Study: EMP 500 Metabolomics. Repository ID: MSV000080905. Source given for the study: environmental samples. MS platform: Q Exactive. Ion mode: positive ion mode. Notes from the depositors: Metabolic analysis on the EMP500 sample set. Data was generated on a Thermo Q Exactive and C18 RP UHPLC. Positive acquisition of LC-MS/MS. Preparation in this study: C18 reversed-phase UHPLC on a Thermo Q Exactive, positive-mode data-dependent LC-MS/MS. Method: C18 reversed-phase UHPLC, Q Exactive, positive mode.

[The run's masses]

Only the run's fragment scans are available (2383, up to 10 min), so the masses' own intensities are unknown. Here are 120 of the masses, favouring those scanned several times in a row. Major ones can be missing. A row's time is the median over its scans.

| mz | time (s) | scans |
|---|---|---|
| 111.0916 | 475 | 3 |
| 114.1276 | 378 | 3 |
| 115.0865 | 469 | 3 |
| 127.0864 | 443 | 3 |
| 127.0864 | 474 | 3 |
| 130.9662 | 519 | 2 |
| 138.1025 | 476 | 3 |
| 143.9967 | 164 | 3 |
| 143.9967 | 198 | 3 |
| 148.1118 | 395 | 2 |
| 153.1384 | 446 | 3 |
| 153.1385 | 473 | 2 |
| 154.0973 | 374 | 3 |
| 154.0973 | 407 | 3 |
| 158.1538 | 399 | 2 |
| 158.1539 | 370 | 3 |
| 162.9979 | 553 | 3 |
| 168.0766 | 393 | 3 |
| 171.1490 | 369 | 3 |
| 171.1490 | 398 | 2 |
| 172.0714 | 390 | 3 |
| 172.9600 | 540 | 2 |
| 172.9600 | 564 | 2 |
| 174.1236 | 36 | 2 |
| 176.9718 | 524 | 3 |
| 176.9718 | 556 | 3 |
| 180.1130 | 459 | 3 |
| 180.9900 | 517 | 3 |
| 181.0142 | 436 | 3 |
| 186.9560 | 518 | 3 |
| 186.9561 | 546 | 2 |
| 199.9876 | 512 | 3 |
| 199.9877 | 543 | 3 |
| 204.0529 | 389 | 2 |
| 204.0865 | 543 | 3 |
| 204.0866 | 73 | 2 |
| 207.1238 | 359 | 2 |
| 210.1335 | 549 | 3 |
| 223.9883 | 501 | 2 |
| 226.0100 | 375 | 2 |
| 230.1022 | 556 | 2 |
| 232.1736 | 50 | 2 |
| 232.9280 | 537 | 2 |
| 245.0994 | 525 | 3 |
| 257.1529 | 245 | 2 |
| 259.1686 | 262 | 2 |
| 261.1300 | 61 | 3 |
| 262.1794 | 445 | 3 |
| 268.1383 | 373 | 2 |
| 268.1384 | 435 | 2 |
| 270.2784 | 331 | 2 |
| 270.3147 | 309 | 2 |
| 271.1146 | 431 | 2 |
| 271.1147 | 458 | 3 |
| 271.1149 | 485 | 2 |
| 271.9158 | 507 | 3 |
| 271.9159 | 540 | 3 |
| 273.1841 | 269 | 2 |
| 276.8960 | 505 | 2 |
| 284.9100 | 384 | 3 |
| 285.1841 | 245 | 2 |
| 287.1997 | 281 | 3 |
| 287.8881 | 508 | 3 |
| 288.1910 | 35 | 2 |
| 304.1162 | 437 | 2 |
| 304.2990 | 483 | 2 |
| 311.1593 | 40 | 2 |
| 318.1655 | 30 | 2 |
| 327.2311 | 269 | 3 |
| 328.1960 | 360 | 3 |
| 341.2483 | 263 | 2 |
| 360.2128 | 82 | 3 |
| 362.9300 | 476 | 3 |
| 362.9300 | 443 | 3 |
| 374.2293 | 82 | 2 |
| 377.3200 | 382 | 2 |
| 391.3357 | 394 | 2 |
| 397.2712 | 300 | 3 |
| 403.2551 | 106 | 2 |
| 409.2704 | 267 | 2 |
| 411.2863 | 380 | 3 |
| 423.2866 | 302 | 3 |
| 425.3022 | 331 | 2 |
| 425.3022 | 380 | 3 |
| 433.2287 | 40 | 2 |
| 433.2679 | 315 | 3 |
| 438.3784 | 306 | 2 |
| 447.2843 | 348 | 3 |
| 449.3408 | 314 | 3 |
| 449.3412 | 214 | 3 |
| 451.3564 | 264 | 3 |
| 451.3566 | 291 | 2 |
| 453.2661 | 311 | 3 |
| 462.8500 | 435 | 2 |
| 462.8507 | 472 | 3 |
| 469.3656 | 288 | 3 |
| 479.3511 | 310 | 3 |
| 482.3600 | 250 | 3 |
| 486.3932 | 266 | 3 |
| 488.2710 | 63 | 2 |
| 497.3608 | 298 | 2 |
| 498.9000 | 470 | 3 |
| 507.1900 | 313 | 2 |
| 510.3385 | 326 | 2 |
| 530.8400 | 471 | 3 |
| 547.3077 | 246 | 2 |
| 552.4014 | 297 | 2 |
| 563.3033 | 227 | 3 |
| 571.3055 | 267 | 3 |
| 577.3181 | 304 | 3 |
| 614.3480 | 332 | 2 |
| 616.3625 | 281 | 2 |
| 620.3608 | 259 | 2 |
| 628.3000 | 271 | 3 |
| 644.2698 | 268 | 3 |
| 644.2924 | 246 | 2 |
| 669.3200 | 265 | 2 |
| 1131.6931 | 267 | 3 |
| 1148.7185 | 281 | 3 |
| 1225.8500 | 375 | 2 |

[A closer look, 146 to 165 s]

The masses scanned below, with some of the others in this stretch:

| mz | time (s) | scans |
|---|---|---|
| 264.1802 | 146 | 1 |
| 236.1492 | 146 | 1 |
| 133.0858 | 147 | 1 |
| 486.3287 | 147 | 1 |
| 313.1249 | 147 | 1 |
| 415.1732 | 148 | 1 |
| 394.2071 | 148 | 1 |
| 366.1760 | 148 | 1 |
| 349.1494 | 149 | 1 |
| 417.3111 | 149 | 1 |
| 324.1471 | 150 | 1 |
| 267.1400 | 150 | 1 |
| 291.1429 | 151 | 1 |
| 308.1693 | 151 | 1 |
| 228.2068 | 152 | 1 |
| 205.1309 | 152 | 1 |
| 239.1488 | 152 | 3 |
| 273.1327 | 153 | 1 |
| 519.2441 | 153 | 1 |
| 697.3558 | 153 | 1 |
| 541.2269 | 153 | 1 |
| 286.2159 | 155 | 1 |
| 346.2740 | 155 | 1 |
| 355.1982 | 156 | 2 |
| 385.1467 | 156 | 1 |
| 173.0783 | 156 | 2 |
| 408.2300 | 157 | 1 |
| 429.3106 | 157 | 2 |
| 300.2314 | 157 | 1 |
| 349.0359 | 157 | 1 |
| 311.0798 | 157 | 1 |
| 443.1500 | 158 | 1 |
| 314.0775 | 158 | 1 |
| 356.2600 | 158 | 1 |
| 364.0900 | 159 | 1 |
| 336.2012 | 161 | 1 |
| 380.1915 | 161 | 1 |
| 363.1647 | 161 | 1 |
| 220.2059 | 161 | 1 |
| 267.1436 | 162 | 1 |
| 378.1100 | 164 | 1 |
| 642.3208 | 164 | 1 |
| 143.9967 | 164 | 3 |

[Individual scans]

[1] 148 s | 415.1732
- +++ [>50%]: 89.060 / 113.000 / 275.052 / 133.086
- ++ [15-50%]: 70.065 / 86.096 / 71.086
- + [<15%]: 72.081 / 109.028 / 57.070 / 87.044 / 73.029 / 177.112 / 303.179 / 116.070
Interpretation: Small ions: 133.086 C6H13O3+, 116.070 C5H10NO2+, 109.028 C6H5O2+, 89.060 C4H9O2+, 87.044 C4H7O2+, 86.096 C5H12N+, 73.029 C3H5O2+, 72.081 C4H10N+, 71.086 C5H11+, 70.065 C4H8N+, 57.070 C4H9+.

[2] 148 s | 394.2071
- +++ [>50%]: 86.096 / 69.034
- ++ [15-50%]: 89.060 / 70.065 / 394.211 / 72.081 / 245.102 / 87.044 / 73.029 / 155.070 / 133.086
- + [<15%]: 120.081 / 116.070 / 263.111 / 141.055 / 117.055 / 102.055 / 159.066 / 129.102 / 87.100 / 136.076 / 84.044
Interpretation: Formula candidates: C17H32NO9+ 0.84. If C17H32NO9+: fragment formulas: 263.111 C11H19O7+, 245.102 C11H17O6+, 159.066 C7H11O4+, 155.070 C8H11O3+, 141.055 C7H9O3+, 133.086 C6H13O3+, 117.055 C5H9O3+, 89.060 C4H9O2+, 87.044 C4H7O2+, 73.029 C3H5O2+, 69.034 C4H5O+.

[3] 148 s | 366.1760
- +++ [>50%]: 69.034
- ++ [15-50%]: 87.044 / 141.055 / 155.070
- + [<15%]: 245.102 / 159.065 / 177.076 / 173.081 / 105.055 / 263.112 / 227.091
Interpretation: Formula candidates: C15H28NO9+ 0.78; C16H32NO4S2+ 0.10. If right, neutral C15H24O9, [M+NH4]+. If C15H28NO9+: fragments: 263.112 C11H19O7+, 245.102 C11H17O6+, 177.076 C7H13O5+, 173.081 C8H13O4+, 159.065 C7H11O4+, 155.070 C8H11O3+, 141.055 C7H9O3+, 105.055 C4H9O3+, 87.044 C4H7O2+, 69.034 C4H5O+.

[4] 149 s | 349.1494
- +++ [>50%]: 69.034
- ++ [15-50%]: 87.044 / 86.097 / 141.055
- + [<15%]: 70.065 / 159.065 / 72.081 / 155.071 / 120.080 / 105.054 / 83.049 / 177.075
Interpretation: Formula candidates: C16H21N4O5+ 0.22. Small ions: 155.071 C8H11O3+, 141.055 C7H9O3+, 120.080 C8H10N+, 105.054 C4H9O3+, 87.044 C4H7O2+, 86.097 C5H12N+, 72.081 C4H10N+, 70.065 C4H8N+, 69.034 C4H5O+.

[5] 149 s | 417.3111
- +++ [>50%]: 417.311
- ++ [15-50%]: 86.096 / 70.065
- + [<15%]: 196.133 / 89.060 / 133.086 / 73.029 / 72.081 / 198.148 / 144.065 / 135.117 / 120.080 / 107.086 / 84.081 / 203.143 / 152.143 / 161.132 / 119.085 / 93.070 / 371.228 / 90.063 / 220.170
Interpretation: Small ions: 161.132 C12H17+, 152.143 C10H18N+, 144.065 C6H10NO3+, 135.117 C10H15+, 133.086 C6H13O3+, 120.080 C8H10N+, 119.085 C9H11+, 107.086 C8H11+, 93.070 C7H9+, 89.060 C4H9O2+, 86.096 C5H12N+, 84.081 C5H10N+, 73.029 C3H5O2+, 72.081 C4H10N+, 70.065 C4H8N+.

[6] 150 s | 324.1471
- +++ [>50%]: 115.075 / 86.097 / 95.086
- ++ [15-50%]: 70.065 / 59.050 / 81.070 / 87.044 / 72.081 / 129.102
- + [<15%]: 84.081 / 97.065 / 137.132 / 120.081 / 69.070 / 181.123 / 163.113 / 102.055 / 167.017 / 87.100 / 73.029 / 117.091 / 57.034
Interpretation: Formula candidates: C16H23ClN3O2+ 0.48; C13H26NO6S+ 0.36. Small ions: 163.113 C11H15O+, 137.132 C10H17+, 129.102 C6H13N2O+, 120.081 C8H10N+, 115.075 C6H11O2+, 102.055 C4H8NO2+, 97.065 C6H9O+, 95.086 C7H11+, 87.044 C4H7O2+, 86.097 C5H12N+, 84.081 C5H10N+, 81.070 C6H9+, 73.029 C3H5O2+, 72.081 C4H10N+, 70.065 C4H8N+, 69.070 C5H9+, 59.050 C3H7O+.

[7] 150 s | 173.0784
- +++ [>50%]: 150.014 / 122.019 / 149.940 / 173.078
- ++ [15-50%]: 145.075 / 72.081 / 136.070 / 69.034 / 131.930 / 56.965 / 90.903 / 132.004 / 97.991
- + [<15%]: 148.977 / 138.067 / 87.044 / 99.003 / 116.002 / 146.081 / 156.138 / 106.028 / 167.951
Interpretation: Ion formula probably C6H14NaO4+. This scan alone may not settle the call. Some main peaks are unassigned, so the spectrum may be mixed.

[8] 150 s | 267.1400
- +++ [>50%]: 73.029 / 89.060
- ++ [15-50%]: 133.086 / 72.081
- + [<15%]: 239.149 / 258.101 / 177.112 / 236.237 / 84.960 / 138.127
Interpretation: Small ions: 89.060 C4H9O2+, 73.029 C3H5O2+.

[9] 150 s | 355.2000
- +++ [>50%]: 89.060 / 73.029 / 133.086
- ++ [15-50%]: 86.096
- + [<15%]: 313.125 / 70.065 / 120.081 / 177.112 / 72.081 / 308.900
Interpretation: Ion formula probably C21H27N2O3+. This scan alone may not settle the call.
Annotated peaks: m/z 120.081 C8H10N+ | m/z 86.096 C5H12N+ | m/z 73.029 C3H5O2+ | m/z 72.081 C4H10N+ | m/z 70.065 C4H8N+

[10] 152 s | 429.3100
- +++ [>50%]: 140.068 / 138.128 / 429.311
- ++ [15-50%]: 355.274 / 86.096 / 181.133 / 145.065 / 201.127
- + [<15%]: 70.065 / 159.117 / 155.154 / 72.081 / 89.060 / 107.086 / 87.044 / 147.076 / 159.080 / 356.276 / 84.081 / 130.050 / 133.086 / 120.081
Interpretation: Composition C26H41N2O3+; not identified further.
Annotated peaks: m/z 429.311 C26H41N2O3+ precursor | m/z 355.274 C23H35N2O+ loss of C3H6O2 | m/z 201.127 C14H17O+ | m/z 181.133 C10H17N2O+ | m/z 159.117 C12H15+ | m/z 159.080 C11H11O+ | m/z 155.154 C9H19N2+ | m/z 147.076 C5H11N2O3+ | m/z 145.065 C10H9O+ | m/z 138.128 C9H16N+ | m/z 130.050 C5H8NO3+ | m/z 120.081 C8H10N+ | m/z 107.086 C8H11+ | m/z 87.044 C4H7O2+ | m/z 86.096 C5H12N+ | m/z 84.081 C5H10N+ | m/z 72.081 C4H10N+ | m/z 70.065 C4H8N+

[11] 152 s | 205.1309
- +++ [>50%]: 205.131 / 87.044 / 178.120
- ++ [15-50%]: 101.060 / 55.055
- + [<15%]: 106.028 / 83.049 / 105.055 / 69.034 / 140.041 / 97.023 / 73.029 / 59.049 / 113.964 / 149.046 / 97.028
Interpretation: Composition C10H18N2NaO+; not identified further. This scan alone may not settle the call.

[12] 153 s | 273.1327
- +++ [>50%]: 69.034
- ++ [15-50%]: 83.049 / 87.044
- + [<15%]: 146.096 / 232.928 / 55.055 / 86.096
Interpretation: C13H21O6+; most likely C13H20O6 as [M+H]+. No structure assigned.
Possible structures for C13H20O6 [M+H]+ (probability): 15% CC1CCC(=O)OC(C)CC(=O)OC(C)CC(=O)O1 (in silico) | 11% CC1CC(=O)OC(CCCC2OC(=O)CC(C)O2)O1 | 5% CCC1CC(=O)OC(C)CC(=O)OC(C)CC(=O)O1 | 4% C=C(C)C(=O)OCC(CO)(CO)COC(=O)C(=C)C | 65% other
Annotated peaks: m/z 87.044 C4H7O2+ | m/z 83.049 C5H7O+ | m/z 69.034 C4H5O+ | m/z 55.055 C4H7+

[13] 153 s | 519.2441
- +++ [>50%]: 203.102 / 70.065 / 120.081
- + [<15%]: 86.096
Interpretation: Formula candidates: C25H35N4O8+ 0.09. Small ions: 120.081 C8H10N+, 70.065 C4H8N+.

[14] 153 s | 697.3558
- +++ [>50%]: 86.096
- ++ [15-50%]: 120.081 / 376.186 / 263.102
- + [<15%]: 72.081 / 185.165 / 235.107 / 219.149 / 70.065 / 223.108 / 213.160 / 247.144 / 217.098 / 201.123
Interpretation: Small ions: 120.081 C8H10N+, 86.096 C5H12N+, 72.081 C4H10N+, 70.065 C4H8N+.

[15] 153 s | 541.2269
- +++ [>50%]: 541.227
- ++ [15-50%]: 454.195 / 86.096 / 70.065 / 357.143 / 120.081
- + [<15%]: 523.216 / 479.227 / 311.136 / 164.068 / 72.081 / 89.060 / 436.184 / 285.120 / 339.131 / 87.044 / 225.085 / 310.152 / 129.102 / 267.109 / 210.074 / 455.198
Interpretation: Mass differences fit H2O to 523.216. Small ions: 120.081 C8H10N+, 89.060 C4H9O2+, 87.044 C4H7O2+, 86.096 C5H12N+, 72.081 C4H10N+, 70.065 C4H8N+.

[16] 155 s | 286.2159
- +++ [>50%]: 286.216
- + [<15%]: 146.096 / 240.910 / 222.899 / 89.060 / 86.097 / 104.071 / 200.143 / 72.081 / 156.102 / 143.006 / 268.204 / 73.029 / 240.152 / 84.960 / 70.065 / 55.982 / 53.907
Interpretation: Ion formula probably C19H28NO+.

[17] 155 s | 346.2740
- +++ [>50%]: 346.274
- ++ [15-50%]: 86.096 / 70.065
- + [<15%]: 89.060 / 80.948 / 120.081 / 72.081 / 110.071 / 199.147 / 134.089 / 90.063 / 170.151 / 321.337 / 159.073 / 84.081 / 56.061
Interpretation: Ion formula probably C22H36NO2+.
Annotated peaks: m/z 346.274 C22H36NO2+ precursor | m/z 199.147 C15H19+ | m/z 120.081 C8H10N+ | m/z 86.096 C5H12N+ | m/z 84.081 C5H10N+ | m/z 72.081 C4H10N+ | m/z 70.065 C4H8N+

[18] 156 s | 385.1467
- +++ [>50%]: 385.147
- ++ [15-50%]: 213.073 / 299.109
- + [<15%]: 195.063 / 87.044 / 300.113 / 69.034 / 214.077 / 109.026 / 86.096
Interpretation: [M+Na]+ of C16H26O9, probably CC(O)CC(=O)OC(C)CC(=O)OC(C)CC(=O)OC(C)CC(=O)O. Likely class: Carboxylic acids and derivatives.
Possible structures for C16H26O9 [M+Na]+ (probability): 76% CC(O)CC(=O)OC(C)CC(=O)OC(C)CC(=O)OC(C)CC(=O)O | 24% other
Annotated peaks: m/z 385.147 C16H26NaO9+ precursor | m/z 299.109 C12H20NaO7+ loss of C4H6O2 | m/z 213.073 C8H14NaO5+ | m/z 195.063 C8H12NaO4+ | m/z 109.026 C4H6NaO2+ | m/z 87.044 C4H7O2+ | m/z 69.034 C4H5O+

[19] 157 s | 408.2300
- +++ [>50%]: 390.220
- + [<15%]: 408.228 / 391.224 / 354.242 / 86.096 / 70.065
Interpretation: Ion formula probably C23H35ClNO3+.
Possible structures for C23H34ClNO3 [M+H]+ (probability): 21% Pinnarine, CC1=CCC2CCCC3(CCCC3C(C)C=CC(O)C=C(Cl)CCOC1=O)N2 | 11% CC1C=CC(O)C=C(Cl)CCOC(=O)C2CCC3CCCC4(CCCC14)N3C2 | 9% CCCCCC(O)c1ccc(N2CCC(Cl)C2CC=CCCCC(=O)O)cc1 | 59% other
Annotated peaks: m/z 408.228 C23H35ClNO3+ precursor | m/z 390.220 C23H33ClNO2+ loss of H2O | m/z 354.242 C23H32NO2+ | m/z 86.096 C5H12N+ | m/z 70.065 C4H8N+

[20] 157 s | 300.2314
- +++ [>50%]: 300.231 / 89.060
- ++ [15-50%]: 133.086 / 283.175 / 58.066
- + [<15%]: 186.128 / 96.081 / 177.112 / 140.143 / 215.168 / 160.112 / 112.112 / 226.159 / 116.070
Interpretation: Small ions: 160.112 C11H14N+, 140.143 C9H18N+, 112.112 C7H14N+, 96.081 C6H10N+, 89.060 C4H9O2+, 58.066 C3H8N+.

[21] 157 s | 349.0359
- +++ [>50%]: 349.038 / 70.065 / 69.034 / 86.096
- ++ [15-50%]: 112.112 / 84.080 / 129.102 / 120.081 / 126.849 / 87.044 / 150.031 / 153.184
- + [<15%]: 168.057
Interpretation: [M+K]+ of C12H14N4O4S, probably Sulfadimethoxine, COc1cc(NS(=O)(=O)c2ccc(N)cc2)nc(OC)n1. Likely class: Benzene and substituted derivatives. This ion alone may not settle the call.
Annotated peaks: m/z 349.038 C12H14KN4O4S+ precursor | m/z 150.031 C6H9KNO+ | m/z 120.081 C8H10N+ | m/z 87.044 C4H7O2+ | m/z 84.080 C5H10N+ | m/z 70.065 C4H8N+ | m/z 69.034 C4H5O+

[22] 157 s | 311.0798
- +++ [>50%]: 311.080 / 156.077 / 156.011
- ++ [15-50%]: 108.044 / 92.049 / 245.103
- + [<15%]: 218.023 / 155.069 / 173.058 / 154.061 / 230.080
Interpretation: Elutes with scan 21, and the two masses fit one molecule, C12H14N4O4S, as [M+K]+ there and [M+H]+ here. Sulfadimethoxine, C12H14N4O4S, [M+H]+, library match (level 2). SMILES COc1cc(NS(=O)(=O)c2ccc(N)cc2)nc(OC)n1 Could also be Sulfadoxine (COc1ncnc(NS(=O)(=O)c2ccc(N)cc2)c1OC). Class: Benzene and substituted derivatives.
Annotated peaks: m/z 311.080 C12H15N4O4S+ precursor | m/z 245.103 C12H13N4O2+ loss of H2O2S | m/z 218.023 C6H8N3O4S+ loss of C6H7N | m/z 156.077 C6H10N3O2+ | m/z 156.011 C6H6NO2S+ | m/z 154.061 C6H8N3O2+ | m/z 108.044 C6H6NO+ | m/z 92.049 C6H6N+

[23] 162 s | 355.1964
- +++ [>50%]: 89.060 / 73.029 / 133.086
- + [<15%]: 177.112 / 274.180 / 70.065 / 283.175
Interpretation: C15H31O9+; most likely C15H30O9 as [M+H]+. No structure assigned. Likely class: Carboxylic acids and derivatives.
Possible structures for C15H30O9 [M+H]+ (probability): 22% O=COCCOCCOCCOCCOCCOCCOCCO (in silico) | 78% other
Annotated peaks: m/z 283.175 C12H27O7+ loss of C3H4O2 | m/z 177.112 C8H17O4+ | m/z 133.086 C6H13O3+ | m/z 89.060 C4H9O2+ | m/z 73.029 C3H5O2+

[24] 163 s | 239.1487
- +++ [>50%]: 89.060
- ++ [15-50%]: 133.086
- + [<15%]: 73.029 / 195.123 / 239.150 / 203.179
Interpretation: [M+H]+ of C10H22O6, probably pentaethylene glycol, OCCOCCOCCOCCOCCO. Likely class: Organooxygen compounds.
Possible structures for C10H22O6 [M+H]+ (probability): 87% pentaethylene glycol, OCCOCCOCCOCCOCCO | 13% other
Annotated peaks: m/z 239.150 C10H23O6+ precursor | m/z 195.123 C8H19O5+ loss of C2H4O | m/z 133.086 C6H13O3+ (*CCOCCOCCO) | m/z 89.060 C4H9O2+ (*CCOCCO) | m/z 73.029 C3H5O2+

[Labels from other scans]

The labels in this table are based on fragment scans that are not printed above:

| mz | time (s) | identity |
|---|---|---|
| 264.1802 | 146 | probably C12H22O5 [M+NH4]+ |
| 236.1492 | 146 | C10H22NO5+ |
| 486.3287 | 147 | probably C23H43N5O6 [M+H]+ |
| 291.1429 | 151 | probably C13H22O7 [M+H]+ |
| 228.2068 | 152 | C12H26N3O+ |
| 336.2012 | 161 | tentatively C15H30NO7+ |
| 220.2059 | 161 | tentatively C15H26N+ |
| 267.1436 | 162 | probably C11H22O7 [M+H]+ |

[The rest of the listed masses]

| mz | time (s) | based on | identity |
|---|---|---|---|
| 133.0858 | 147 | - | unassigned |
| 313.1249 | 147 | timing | probably [M+Na]+ of the molecule that gives 291.1429 (C13H22O7) |
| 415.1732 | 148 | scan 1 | unassigned |
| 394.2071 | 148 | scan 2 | unassigned |
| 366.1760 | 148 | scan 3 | unassigned |
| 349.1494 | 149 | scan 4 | unassigned |
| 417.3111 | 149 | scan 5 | unassigned |
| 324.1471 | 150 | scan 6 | unassigned |
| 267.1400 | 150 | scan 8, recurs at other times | unassigned (perhaps background, or a peak's tail) |
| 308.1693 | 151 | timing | probably [M+NH4]+ of the molecule that gives 291.1429 (C13H22O7) |
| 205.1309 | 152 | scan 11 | probably C10H18N2NaO+ |
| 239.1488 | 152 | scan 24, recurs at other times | likely pentaethylene glycol, C10H22O6 [M+H]+, usually a lab contaminant (perhaps background, or a peak's tail) |
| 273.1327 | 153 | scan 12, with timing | probably [M+H-H2O]+ of the molecule that gives 291.1429 (C13H22O7) |
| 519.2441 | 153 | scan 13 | unassigned |
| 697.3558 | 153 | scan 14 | unassigned |
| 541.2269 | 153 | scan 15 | unassigned |
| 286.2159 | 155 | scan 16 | tentatively C19H28NO+ |
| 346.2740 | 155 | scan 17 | tentatively C22H36NO2+ |
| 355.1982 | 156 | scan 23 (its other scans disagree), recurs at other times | probably C15H30O9 [M+H]+ (perhaps background, or a peak's tail) |
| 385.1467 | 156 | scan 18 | likely CC(O)CC(=O)OC(C)CC(=O)OC(C)CC(=O)OC(C)CC(=O)O, C16H26O9 [M+Na]+ |
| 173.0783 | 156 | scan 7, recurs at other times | tentatively C6H14NaO4+ (the spectrum may be mixed) (perhaps background, or a peak's tail) |
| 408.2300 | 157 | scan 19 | tentatively C23H35ClNO3+ |
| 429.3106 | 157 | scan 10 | C26H41N2O3+ |
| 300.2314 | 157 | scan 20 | unassigned |
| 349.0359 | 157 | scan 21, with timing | probably [M+K]+ of the molecule that gives 311.0798 (putatively Sulfadimethoxine or an isomer), often an added standard |
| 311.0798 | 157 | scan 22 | putatively Sulfadimethoxine or an isomer, C12H14N4O4S [M+H]+, often an added standard |
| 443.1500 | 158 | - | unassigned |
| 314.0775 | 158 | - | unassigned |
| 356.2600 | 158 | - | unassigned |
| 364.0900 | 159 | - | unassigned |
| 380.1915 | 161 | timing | probably [M+NH4]+ of the molecule that gives 385.1467 (C16H26O9) |
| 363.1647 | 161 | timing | probably [M+H]+ of the molecule that gives 385.1467 (C16H26O9) |
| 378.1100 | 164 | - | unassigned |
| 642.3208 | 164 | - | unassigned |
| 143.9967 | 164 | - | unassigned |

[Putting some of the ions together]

- At 151 s, 4 masses probably come from one molecule, C13H22O7: 291.1429 [M+H]+, 313.1249 [M+Na]+, 308.1693 [M+NH4]+ and 273.1327 [M+H-H2O]+.
- At 156 s, 3 masses probably come from one molecule, likely CC(O)CC(=O)OC(C)CC(=O)OC(C)CC(=O)OC(C)CC(=O)O (C16H26O9): 385.1467 [M+Na]+, 363.1647 [M+H]+ and 380.1915 [M+NH4]+.
- At 157 s, 2 masses probably come from one molecule, putatively Sulfadimethoxine or an isomer (C12H14N4O4S), often an added standard: 311.0798 [M+H]+ and 349.0359 [M+K]+.